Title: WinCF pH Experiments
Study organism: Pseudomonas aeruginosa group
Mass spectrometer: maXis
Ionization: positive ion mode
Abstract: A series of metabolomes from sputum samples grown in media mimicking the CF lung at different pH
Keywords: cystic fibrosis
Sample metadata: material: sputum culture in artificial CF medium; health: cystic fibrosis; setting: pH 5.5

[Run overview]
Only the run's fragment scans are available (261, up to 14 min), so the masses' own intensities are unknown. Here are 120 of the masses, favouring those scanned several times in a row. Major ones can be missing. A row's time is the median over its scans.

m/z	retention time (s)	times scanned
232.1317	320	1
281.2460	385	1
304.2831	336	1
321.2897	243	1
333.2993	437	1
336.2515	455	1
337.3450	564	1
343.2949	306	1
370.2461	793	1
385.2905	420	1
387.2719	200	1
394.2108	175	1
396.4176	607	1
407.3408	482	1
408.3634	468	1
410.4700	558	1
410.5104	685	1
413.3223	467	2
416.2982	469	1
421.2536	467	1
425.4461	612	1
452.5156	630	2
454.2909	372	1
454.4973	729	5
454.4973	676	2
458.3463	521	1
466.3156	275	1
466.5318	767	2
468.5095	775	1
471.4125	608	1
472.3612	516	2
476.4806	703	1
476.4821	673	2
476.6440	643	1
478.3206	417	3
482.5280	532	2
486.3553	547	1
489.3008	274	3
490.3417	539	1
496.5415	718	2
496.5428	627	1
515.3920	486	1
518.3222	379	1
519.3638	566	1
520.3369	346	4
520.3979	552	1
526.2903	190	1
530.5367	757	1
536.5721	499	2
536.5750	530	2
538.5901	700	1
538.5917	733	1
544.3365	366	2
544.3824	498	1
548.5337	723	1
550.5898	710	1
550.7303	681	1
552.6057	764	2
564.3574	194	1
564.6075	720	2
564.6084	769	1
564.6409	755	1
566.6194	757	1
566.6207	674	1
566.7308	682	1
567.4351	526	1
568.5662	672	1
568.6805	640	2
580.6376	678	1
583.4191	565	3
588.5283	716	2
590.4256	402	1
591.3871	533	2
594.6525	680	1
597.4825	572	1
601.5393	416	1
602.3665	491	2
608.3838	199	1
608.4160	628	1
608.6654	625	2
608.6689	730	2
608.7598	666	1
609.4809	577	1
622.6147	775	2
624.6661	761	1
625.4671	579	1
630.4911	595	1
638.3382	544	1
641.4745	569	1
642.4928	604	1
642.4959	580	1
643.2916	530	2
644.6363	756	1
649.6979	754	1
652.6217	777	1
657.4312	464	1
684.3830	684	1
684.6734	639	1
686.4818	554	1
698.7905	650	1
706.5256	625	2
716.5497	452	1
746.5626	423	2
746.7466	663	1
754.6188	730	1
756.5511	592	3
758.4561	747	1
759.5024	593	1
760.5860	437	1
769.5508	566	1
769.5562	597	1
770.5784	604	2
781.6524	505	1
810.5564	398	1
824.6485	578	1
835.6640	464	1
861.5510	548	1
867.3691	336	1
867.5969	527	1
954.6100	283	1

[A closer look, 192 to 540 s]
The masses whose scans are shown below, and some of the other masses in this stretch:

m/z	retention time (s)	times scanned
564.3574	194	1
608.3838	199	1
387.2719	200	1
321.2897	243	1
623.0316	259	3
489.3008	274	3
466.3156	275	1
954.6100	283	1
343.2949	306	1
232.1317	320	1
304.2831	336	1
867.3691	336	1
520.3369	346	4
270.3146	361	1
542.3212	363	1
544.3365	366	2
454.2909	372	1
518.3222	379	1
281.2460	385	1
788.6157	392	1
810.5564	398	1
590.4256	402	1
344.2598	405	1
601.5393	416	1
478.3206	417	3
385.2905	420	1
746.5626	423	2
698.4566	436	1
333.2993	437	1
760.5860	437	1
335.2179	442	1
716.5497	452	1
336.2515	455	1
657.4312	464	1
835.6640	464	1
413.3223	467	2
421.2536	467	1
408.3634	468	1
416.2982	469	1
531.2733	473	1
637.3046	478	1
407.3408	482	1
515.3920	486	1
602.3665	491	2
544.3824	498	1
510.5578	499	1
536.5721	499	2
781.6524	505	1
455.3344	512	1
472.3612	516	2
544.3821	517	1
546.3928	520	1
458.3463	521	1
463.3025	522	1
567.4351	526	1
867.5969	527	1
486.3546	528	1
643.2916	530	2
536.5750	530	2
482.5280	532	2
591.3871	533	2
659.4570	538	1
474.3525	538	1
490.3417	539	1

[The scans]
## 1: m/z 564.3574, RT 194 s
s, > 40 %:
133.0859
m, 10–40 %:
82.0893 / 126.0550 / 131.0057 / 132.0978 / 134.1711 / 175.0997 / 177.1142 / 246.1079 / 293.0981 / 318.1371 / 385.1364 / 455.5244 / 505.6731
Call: Ion formula probably C24H54NO13+.
Peak formulas, by exact mass:
318.1371 C10H24NO10+
177.1142 C11H15NO+•
175.0997 C11H13NO+•
133.0859 C6H13O3+

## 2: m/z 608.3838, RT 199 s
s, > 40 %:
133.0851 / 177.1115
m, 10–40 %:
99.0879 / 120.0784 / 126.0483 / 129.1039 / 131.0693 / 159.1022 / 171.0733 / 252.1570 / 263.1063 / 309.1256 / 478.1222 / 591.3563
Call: Likely HO-PEG13-OH, OCCOCCOCCOCCOCCOCCOCCOCCOCCOCCOCCOCCOCCO (C26H54O14, [M+NH4]+). Likely class: Organooxygen compounds.
Peak formulas, by exact mass:
591.3563 C26H55O14+ (loss of NH3)
263.1063 C18H15O2+
177.1115 C8H17O4+ (piece *CCOCCOCCOCCO)
159.1022 C8H15O3+
133.0851 C6H13O3+ (piece *CCOCCOCCO)
131.0693 C6H11O3+
Chance of each structure for C26H54O14 [M+NH4]+:
HO-PEG13-OH, OCCOCCOCCOCCOCCOCCOCCOCCOCCOCCOCCOCCOCCO, p=0.83
other, p=0.17

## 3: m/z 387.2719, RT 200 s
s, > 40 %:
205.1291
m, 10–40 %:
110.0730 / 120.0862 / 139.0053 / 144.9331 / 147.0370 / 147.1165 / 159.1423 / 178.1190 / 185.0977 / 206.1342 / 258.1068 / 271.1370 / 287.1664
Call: Ion formula probably C20H36N4NaO2+. A better scan would help confirm this. Much of the strong signal is not assigned to this ion.

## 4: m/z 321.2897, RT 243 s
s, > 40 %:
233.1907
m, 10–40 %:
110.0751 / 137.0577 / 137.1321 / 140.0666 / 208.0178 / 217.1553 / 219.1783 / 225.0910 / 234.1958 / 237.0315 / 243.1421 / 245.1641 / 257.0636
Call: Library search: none. Formula: undetermined. Low-mass fragments fit 137.1321 C10H17+.

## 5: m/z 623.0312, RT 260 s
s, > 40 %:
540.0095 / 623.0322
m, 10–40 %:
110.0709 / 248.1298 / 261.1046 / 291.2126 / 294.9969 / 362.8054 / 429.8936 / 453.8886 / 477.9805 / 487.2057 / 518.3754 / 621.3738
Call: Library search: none. Formula: undetermined.

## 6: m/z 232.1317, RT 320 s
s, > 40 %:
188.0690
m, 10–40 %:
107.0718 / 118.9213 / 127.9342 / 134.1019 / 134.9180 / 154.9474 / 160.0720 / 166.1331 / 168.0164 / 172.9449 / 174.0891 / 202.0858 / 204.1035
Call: Ion formula probably C14H18NO2+. The call may need more than this one scan. Much of the strong signal is not assigned to this ion.

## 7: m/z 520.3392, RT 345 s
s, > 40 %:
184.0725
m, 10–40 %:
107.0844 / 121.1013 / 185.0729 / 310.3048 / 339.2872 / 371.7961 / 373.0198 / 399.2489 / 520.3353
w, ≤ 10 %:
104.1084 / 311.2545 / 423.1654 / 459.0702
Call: C26H51NO7P+; most likely C26H50NO7P as [M+H]+. No structure assigned. Likely class: Glycerophospholipids.
Peak formulas, by exact mass:
520.3353 precursor
399.2489 C18H40O7P+
339.2872 C21H39O3+
184.0725 C5H15NO4P+
121.1013 C9H13+
107.0844 C8H11+

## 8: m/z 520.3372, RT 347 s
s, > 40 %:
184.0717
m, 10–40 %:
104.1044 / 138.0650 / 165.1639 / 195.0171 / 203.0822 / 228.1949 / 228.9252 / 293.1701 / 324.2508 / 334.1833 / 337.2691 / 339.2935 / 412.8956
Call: Composition C26H51NO7P+; not identified further. A better scan would help confirm this.

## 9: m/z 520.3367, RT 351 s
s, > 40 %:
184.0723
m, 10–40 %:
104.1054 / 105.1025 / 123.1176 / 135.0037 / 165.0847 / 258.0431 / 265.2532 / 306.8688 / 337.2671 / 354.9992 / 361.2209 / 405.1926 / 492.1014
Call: Ion formula probably C26H51NO7P+. A better scan would help confirm this.

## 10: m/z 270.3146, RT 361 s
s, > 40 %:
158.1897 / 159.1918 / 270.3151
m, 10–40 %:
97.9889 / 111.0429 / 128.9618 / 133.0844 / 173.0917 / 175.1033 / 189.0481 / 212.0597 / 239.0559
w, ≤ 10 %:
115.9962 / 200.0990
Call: Ion formula probably C18H40N+.

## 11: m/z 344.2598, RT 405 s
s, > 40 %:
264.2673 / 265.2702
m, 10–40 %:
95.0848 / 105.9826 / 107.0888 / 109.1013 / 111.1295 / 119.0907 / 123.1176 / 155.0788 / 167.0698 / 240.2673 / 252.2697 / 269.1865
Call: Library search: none. Formula: undetermined. Low-mass fragments fit 123.1176 C9H15+, 109.1013 C8H13+, 95.0848 C7H11+.

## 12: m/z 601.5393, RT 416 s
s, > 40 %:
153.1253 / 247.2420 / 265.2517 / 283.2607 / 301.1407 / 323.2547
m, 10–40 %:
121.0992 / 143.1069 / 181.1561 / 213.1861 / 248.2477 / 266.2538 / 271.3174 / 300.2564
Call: Ion formula probably C36H73O6+. A better scan would help confirm this. Much of the strong signal is not assigned to this ion.

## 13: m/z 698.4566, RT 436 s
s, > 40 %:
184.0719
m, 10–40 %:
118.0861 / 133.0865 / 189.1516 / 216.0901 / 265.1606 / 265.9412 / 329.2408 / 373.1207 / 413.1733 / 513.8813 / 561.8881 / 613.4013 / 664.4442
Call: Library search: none. Formula: undetermined. Low-mass fragments fit 133.0865 C6H13O3+, 118.0861 C5H12NO2+.

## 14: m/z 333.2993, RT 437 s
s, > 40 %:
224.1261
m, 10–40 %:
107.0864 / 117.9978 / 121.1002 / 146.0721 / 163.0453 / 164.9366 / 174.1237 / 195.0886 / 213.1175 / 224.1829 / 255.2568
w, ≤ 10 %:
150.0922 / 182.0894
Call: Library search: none. Formula: undetermined. Low-mass fragments fit 107.0864 C8H11+.

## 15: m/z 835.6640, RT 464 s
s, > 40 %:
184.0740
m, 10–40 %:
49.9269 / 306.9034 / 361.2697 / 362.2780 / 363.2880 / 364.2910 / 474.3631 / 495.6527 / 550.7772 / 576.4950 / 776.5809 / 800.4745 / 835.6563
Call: Ion formula probably C47H93N2NaO6P+. This ion alone may not settle the call.

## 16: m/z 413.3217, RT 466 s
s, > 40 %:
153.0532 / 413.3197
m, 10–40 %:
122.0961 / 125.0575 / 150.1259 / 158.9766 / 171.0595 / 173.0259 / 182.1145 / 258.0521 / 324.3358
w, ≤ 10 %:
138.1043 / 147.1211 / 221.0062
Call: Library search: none. Formula: undetermined. Low-mass fragments fit 122.0961 C8H12N+.

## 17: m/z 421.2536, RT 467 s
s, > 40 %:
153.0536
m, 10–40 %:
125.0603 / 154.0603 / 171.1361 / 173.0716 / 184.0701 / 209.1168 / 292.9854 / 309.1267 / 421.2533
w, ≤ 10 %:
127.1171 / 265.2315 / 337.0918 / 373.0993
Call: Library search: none. Formula: undetermined. Low-mass fragments fit 154.0603 C6H8N3O2+, 125.0603 C7H9O2+.

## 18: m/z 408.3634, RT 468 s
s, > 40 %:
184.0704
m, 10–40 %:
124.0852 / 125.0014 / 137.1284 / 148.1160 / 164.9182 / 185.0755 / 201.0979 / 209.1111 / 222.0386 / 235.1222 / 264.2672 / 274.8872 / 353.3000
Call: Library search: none. Formula: undetermined.

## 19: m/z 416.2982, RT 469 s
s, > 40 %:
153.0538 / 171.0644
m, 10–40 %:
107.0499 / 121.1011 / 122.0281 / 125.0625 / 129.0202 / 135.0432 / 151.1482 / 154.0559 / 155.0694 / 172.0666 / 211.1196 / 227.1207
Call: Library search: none. Formula: undetermined. Low-mass fragments fit 151.1482 C11H19+, 121.1011 C9H13+, 107.0499 C7H7O+.

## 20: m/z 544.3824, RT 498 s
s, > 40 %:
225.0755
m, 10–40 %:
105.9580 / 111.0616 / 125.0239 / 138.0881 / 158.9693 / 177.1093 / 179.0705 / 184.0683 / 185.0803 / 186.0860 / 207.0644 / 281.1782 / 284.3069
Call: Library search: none. Formula: undetermined. Low-mass fragments fit 125.0239 C6H5O3+.

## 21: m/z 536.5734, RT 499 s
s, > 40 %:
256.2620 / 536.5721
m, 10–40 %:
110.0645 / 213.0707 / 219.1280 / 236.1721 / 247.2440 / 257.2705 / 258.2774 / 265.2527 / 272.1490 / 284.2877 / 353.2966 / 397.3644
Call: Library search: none. Ranked ion formulas (unconfirmed): C36H74NO+, score 0.13.

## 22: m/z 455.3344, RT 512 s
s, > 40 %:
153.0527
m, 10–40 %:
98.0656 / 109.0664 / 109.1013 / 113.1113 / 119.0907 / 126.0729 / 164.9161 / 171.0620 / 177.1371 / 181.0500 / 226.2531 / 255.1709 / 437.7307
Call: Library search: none. Formula: undetermined. Low-mass fragments fit 109.1013 C8H13+.

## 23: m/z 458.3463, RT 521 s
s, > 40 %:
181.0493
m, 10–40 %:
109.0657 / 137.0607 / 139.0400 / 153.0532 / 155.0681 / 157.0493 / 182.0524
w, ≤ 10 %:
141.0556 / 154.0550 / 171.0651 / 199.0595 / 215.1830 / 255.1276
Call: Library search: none. Formula: undetermined. Low-mass fragments fit 109.0657 C7H9O+.

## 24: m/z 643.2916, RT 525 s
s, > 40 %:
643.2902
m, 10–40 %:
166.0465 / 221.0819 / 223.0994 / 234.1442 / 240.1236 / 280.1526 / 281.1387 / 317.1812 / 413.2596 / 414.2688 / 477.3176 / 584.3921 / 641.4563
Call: Ion formula probably C33H50NaO7P2+. This ion alone may not settle the call.

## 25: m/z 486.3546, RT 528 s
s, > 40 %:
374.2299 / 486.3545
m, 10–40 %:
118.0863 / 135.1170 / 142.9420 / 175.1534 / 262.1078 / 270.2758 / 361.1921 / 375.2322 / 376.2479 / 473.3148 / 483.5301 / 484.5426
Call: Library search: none. Formula: undetermined. Low-mass fragments fit 135.1170 C10H15+, 118.0863 C5H12NO2+.

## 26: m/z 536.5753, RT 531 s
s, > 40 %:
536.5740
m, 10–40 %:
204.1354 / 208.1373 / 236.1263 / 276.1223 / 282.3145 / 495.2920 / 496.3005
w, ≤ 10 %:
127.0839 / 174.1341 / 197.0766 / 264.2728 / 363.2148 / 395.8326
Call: Ion formula probably C36H74NO+. A better scan would help confirm this.

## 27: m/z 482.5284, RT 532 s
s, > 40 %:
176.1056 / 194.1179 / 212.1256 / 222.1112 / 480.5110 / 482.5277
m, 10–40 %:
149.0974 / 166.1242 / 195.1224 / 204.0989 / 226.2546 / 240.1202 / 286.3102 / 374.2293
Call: Composition C32H68NO+; not identified further. A better scan would help confirm this.

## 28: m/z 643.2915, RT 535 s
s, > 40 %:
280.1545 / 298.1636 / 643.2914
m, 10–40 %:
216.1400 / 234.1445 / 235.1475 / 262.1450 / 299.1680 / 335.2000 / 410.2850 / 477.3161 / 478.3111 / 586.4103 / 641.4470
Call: C33H50NaO7P2+; most likely C33H50O7P2 as [M+Na]+. No structure assigned. This ion alone may not settle the call.

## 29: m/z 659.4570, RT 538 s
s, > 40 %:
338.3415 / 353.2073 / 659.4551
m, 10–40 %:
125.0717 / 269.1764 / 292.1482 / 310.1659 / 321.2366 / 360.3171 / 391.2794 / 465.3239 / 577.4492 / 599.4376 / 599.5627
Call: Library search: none. Formula: undetermined. Mass differences fit C2H4O2 to 599.4376. Low-mass fragments fit 125.0717 C6H9N2O+.

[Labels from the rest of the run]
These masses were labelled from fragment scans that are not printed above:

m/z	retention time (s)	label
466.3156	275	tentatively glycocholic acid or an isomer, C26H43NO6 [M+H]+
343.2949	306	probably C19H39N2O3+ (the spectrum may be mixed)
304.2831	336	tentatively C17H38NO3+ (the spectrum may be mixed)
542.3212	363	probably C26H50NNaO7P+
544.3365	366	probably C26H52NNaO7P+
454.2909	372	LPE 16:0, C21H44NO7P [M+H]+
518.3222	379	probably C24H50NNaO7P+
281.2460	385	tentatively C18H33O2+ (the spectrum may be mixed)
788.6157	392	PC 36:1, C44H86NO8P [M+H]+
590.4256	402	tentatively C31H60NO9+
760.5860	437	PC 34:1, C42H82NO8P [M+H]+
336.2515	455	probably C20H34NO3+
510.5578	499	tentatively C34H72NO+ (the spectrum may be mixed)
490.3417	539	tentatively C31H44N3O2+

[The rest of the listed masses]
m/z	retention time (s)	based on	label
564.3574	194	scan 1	tentatively C24H54NO13+
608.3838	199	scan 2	likely HO-PEG13-OH, C26H54O14 [M+NH4]+, usually a lab contaminant
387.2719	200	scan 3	tentatively C20H36N4NaO2+ (the spectrum may be mixed)
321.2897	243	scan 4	no label
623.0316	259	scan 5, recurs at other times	no label (perhaps background, or a peak's tail)
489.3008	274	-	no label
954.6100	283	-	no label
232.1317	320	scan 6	tentatively C14H18NO2+ (the spectrum may be mixed)
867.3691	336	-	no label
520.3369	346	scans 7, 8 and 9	probably C26H50NO7P [M+H]+
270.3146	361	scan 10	tentatively C18H40N+
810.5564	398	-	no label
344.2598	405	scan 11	no label
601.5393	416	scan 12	tentatively C36H73O6+ (the spectrum may be mixed)
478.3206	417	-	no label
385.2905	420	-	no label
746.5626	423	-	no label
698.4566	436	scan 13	no label
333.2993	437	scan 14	no label
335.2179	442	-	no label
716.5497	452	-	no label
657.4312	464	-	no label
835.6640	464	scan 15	tentatively C47H93N2NaO6P+
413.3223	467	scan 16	no label
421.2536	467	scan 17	no label
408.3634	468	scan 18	no label
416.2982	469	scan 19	no label
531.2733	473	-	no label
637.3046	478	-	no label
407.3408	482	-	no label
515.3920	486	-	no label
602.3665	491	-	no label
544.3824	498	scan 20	no label
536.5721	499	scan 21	no label
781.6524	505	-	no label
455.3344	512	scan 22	no label
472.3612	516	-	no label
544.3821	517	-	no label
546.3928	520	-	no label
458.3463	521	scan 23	no label
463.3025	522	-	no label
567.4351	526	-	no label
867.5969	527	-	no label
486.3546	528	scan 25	no label
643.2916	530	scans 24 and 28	probably C33H50O7P2 [M+Na]+
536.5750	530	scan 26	tentatively C36H74NO+
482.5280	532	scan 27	probably C32H68NO+
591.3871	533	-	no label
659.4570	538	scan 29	no label
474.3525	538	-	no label